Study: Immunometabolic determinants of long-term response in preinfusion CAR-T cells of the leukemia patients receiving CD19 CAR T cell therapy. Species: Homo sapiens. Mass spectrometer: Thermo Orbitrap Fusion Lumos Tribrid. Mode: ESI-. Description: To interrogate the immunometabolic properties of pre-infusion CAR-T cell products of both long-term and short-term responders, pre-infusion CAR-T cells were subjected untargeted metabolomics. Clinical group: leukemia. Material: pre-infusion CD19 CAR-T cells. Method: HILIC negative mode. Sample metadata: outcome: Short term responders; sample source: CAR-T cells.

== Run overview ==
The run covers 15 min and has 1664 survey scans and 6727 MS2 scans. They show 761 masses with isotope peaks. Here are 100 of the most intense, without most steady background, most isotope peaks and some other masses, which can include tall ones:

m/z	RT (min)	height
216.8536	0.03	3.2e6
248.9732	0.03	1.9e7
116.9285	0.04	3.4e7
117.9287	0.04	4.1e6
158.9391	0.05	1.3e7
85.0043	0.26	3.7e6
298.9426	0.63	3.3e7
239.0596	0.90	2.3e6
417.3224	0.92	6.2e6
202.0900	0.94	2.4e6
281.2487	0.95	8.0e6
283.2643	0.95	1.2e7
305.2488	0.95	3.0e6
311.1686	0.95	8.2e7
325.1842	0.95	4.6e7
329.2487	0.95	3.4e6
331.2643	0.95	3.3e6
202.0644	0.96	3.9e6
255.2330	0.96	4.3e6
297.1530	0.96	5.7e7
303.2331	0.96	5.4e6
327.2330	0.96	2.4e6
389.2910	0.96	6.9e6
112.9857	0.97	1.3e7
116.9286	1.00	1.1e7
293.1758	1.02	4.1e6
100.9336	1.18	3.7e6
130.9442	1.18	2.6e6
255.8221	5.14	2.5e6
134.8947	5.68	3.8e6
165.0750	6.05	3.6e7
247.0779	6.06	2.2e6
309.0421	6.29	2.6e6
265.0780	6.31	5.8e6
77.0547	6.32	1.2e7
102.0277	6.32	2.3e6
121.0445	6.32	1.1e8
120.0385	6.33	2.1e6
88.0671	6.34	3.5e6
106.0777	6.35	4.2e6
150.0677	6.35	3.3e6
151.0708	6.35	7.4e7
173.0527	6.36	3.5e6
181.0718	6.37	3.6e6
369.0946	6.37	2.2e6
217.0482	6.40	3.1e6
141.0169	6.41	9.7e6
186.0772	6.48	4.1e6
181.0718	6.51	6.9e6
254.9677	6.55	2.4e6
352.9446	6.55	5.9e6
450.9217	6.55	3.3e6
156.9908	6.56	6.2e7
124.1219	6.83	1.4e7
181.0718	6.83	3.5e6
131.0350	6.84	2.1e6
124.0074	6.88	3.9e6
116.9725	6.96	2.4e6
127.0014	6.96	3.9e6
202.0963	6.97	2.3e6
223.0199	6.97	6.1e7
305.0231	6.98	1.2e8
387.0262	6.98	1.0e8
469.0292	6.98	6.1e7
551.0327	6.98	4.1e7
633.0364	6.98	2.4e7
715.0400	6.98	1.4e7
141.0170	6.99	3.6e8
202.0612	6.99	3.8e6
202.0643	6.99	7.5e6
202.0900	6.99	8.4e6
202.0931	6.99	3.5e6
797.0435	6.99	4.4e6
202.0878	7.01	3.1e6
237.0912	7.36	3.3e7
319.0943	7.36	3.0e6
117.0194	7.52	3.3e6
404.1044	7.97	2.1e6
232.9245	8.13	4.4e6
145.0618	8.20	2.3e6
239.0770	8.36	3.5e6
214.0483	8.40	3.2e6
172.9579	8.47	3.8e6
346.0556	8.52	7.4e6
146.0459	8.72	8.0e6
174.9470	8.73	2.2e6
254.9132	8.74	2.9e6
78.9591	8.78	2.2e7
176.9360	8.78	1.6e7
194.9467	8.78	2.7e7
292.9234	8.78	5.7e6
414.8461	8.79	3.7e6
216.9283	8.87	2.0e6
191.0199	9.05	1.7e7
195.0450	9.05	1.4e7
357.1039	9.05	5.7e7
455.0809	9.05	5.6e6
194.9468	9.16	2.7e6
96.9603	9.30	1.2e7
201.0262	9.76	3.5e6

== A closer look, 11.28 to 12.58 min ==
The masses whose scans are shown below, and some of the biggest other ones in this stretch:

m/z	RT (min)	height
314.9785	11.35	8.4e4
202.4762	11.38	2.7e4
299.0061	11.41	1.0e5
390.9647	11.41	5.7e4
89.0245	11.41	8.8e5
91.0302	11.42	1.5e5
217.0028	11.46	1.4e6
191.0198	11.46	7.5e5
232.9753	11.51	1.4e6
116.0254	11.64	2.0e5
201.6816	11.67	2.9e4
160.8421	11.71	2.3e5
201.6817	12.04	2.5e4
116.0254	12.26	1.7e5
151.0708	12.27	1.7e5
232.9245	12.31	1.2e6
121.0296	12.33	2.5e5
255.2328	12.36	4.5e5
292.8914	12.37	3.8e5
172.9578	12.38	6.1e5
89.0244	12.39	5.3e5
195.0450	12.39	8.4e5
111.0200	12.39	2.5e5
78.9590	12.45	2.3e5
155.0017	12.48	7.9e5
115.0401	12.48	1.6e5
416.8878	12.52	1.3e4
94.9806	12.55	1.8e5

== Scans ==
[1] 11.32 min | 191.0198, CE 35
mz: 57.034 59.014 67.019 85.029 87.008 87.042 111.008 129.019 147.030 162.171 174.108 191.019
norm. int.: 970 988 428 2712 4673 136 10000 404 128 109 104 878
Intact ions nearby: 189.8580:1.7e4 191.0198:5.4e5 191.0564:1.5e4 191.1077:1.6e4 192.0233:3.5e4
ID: [M-H]-, C6H8O7, O=C(O)CC(O)(CC(=O)O)C(=O)O, Citric acid [level 2].
Assigned peaks:
  191.019 = C6H7O7- precursor
  147.030 = C5H7O5- (CO2 lost)
  129.019 = C5H5O4- (CH2O3 lost)
  111.008 = C5H3O3- (CH4O4 lost)
  87.008 = C3H3O3-
  85.029 = C4H5O2-
  67.019 = C4H3O-
  59.014 = C2H3O2- acetate or sugar cross-ring ion
  57.034 = C3H5O-

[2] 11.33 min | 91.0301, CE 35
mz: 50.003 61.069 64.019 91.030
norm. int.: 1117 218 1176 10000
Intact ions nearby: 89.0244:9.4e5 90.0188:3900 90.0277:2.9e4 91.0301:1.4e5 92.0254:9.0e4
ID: C5H3N2-; most likely C5H4N2 as [M-H]-. No structure assigned.
Possible structures for C5H4N2 [M-H]- (probability):
  Pyrrole-2-carbonitrile, N#Cc1ccc[nH]1 (43%)
  1H-pyrrole-3-carbonitrile, N#Cc1cc[nH]c1 (6%)
  other (51%)
Assigned peaks:
  91.030 = C5H3N2- precursor
  64.019 = C4H2N- (HCN lost)
  50.003 = C3N- (C2H3N lost)

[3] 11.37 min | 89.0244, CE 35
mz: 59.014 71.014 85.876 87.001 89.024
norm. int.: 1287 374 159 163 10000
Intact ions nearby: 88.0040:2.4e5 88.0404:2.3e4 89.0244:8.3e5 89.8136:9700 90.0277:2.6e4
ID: C3H5O3-; most likely C3H6O3 as [M-H]-. No structure assigned.
Possible structures for C3H6O3 [M-H]- (probability):
  Dihydroxyacetone, O=C(CO)CO (36%)
  3-hydroxypropionic acid, O=C(O)CCO (6%)
  3-(hydroxymethyl)oxiran-2-ol, OCC1OC1O (5%)
  cyclopropane-1,1,2-triol, OC1CC1(O)O (4%)
  other (49%)
Assigned peaks:
  89.024 = C3H5O3- precursor
  71.014 = C3H3O2- (H2O lost)
  59.014 = C2H3O2- (CH2O lost)

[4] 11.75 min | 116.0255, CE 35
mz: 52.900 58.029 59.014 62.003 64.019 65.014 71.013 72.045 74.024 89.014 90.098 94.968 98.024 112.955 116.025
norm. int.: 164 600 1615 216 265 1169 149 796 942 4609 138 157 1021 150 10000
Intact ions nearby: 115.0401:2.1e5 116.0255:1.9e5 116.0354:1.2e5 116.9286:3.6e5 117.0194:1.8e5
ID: C6H2N3-; most likely C6H3N3 as [M-H]-. No structure assigned.

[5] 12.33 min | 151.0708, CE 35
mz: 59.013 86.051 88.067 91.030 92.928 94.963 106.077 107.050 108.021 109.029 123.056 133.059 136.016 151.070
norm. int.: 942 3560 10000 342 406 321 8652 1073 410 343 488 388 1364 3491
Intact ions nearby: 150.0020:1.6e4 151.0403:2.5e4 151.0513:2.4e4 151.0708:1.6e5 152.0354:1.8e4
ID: Small ions: 59.013 C2H3O2-. Formula: undetermined. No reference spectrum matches.

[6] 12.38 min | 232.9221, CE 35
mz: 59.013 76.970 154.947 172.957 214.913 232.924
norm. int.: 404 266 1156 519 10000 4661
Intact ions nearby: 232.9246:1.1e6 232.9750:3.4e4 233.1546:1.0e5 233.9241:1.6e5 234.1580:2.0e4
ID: Reads as inorganic or metal-containing ion.

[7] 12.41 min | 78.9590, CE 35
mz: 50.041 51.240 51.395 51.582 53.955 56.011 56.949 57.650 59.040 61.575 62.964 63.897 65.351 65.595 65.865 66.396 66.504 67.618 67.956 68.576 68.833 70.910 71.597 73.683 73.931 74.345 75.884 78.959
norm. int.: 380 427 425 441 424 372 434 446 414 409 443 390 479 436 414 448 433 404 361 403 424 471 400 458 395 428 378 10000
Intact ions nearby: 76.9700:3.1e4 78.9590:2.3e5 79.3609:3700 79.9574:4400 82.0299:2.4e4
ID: Reads as inorganic or metal-containing ion.

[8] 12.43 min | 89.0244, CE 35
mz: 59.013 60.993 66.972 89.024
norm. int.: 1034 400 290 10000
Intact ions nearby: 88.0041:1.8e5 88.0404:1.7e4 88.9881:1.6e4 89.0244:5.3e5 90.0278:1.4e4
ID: C3H5O3-; most likely C3H6O3 as [M-H]-. No structure assigned.
Possible structures for C3H6O3 [M-H]- (probability):
  3-hydroxypropionic acid, O=C(O)CCO (16%)
  oxetane-2,2-diol, OC1(O)CCO1 (15%)
  Methoxyacetic acid, COCC(=O)O (7%)
  3-(hydroxymethyl)oxiran-2-ol, OCC1OC1O (7%)
  2-methyloxirane-2,3-diol, CC1(O)OC1O (6%)
  other (49%)
Assigned peaks:
  89.024 = C3H5O3- precursor
  60.993 = CHO3- (C2H4 lost)
  59.013 = C2H3O2- (CH2O lost)

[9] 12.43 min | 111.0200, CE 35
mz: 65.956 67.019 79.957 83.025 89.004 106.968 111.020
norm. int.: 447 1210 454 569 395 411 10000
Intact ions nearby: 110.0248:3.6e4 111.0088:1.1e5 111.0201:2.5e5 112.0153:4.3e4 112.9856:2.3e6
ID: C4H3N2O2-; most likely C4H4N2O2 as [M-H]-. No structure assigned.

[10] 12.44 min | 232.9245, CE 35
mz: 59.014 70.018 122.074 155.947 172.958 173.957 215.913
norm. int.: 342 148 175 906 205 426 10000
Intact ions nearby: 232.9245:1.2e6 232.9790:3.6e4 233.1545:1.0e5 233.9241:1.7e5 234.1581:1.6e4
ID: Reads as inorganic or metal-containing ion.

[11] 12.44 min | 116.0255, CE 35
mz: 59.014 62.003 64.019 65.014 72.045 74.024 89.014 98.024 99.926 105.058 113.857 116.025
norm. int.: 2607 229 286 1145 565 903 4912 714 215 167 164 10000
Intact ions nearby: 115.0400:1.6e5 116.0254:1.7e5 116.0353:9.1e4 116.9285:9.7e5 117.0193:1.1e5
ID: C6H2N3-; most likely C6H3N3 as [M-H]-. No structure assigned.

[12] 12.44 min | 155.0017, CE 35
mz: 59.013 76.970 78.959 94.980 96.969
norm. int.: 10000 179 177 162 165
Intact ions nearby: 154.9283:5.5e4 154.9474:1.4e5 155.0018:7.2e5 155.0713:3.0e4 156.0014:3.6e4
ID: Tentative composition C3H7O5S-. The call may need more than this one scan.
Possible structures for C3H8O5S [M-H]- (probability):
  LLQ, O=S(=O)(O)CC(O)CO (45%)
  2,2-dihydroxypropane-1-sulfonic acid, CC(O)(O)CS(=O)(=O)O (3%)
  other (52%)
Assigned peaks:
  59.013 = C2H3O2- (CH4O3S lost)

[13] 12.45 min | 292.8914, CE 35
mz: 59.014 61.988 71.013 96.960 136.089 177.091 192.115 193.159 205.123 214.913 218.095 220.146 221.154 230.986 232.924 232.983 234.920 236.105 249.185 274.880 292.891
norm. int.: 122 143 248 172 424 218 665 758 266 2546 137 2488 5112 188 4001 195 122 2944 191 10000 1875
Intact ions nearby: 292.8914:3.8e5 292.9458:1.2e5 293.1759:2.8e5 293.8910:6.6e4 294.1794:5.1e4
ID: Reads as inorganic or metal-containing ion. This scan alone may not settle the call. The spectrum may be mixed.

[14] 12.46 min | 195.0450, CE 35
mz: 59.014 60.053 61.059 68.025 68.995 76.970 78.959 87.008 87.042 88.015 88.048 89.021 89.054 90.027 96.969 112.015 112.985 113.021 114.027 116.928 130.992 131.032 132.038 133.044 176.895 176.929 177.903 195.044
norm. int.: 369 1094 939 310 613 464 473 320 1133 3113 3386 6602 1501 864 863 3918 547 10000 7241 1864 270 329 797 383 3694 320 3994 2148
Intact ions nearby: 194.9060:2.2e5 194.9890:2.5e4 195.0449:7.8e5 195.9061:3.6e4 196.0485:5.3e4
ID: Tentative composition C5H11N2O4S-. The call may need more than this one scan. Some main peaks are unassigned, so the spectrum may be mixed.

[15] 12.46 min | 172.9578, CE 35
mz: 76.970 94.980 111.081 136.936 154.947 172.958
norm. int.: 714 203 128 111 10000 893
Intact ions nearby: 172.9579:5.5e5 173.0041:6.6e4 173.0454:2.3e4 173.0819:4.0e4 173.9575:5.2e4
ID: Reads as inorganic or metal-containing ion. This scan alone may not settle the call.

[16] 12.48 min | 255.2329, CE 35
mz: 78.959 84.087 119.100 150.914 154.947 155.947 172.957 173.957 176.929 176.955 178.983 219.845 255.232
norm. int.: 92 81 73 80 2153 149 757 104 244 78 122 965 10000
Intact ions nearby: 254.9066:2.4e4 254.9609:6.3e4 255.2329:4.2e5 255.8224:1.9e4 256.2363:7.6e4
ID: The ion is C16H31O2-.

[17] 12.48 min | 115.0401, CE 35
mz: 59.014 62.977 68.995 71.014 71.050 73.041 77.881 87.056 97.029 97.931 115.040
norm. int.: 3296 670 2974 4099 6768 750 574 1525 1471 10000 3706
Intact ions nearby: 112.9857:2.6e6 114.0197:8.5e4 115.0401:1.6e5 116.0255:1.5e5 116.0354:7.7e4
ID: The ion is C5H7O3-. The spectrum may be mixed.
Assigned peaks:
  115.040 = C5H7O3- precursor
  97.029 = C5H5O2- (H2O lost)
  71.050 = C4H7O- (CO2 lost)
  71.014 = C3H3O2- (C2H4O lost)
  59.014 = C2H3O2- (C3H4O lost)

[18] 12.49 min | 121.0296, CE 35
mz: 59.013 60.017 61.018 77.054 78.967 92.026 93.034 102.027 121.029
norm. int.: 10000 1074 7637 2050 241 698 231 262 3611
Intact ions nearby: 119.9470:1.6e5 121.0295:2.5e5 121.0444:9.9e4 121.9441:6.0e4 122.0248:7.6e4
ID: C7H5O2-; most likely C7H6O2 as [M-H]-. No structure assigned.

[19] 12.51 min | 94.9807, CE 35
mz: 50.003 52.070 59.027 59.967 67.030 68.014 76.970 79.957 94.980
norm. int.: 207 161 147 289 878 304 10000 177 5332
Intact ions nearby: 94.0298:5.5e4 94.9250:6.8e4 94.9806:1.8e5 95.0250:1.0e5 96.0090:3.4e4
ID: Reads as inorganic or metal-containing ion. The spectrum may be mixed.

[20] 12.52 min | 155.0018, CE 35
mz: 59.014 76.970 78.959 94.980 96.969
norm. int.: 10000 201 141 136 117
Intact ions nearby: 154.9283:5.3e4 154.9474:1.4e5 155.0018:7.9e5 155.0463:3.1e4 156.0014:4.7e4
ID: Tentative composition C3H7O5S-. The call may need more than this one scan.
Possible structures for C3H8O5S [M-H]- (probability):
  LLQ, O=S(=O)(O)CC(O)CO (45%)
  2,2-dihydroxypropane-1-sulfonic acid, CC(O)(O)CS(=O)(=O)O (3%)
  other (52%)
Assigned peaks:
  59.014 = C2H3O2- (CH4O3S lost)

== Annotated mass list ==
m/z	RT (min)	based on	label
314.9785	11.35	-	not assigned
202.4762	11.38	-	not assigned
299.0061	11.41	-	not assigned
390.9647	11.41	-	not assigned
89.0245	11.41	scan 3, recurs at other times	probably C3H6O3 [M-H]- (perhaps background, or a peak's tail)
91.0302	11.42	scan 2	probably C5H4N2 [M-H]-
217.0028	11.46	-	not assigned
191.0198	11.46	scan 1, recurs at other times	putatively Citric acid, C6H8O7 [M-H]- (perhaps background, or a peak's tail)
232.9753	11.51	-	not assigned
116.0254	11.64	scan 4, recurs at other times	probably C6H3N3 [M-H]- (perhaps background, or a peak's tail)
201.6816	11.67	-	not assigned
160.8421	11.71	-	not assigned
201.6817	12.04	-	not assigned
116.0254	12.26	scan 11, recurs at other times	probably C6H3N3 [M-H]- (perhaps background, or a peak's tail)
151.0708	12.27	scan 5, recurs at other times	not assigned (perhaps background, or a peak's tail)
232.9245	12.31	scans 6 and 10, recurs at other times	probably an inorganic or metal-containing ion (perhaps background, or a peak's tail)
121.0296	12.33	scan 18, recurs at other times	probably C7H6O2 [M-H]- (perhaps background, or a peak's tail)
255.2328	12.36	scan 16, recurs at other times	probably C16H31O2- (perhaps background, or a peak's tail)
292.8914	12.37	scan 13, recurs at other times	probably an inorganic or metal-containing ion (perhaps background, or a peak's tail)
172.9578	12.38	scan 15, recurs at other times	probably an inorganic or metal-containing ion (perhaps background, or a peak's tail)
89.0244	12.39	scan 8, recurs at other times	probably C3H6O3 [M-H]- (perhaps background, or a peak's tail)
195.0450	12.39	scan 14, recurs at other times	tentatively C5H11N2O4S- (the spectrum may be mixed) (perhaps background, or a peak's tail)
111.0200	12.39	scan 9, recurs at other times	probably C4H4N2O2 [M-H]- (perhaps background, or a peak's tail)
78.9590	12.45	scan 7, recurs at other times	probably an inorganic or metal-containing ion (perhaps background, or a peak's tail)
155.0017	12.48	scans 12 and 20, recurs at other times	tentatively C3H7O5S- (perhaps background, or a peak's tail)
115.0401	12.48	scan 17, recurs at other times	C5H7O3- (the spectrum may be mixed) (perhaps background, or a peak's tail)
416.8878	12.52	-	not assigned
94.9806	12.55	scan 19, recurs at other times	probably an inorganic or metal-containing ion (perhaps background, or a peak's tail)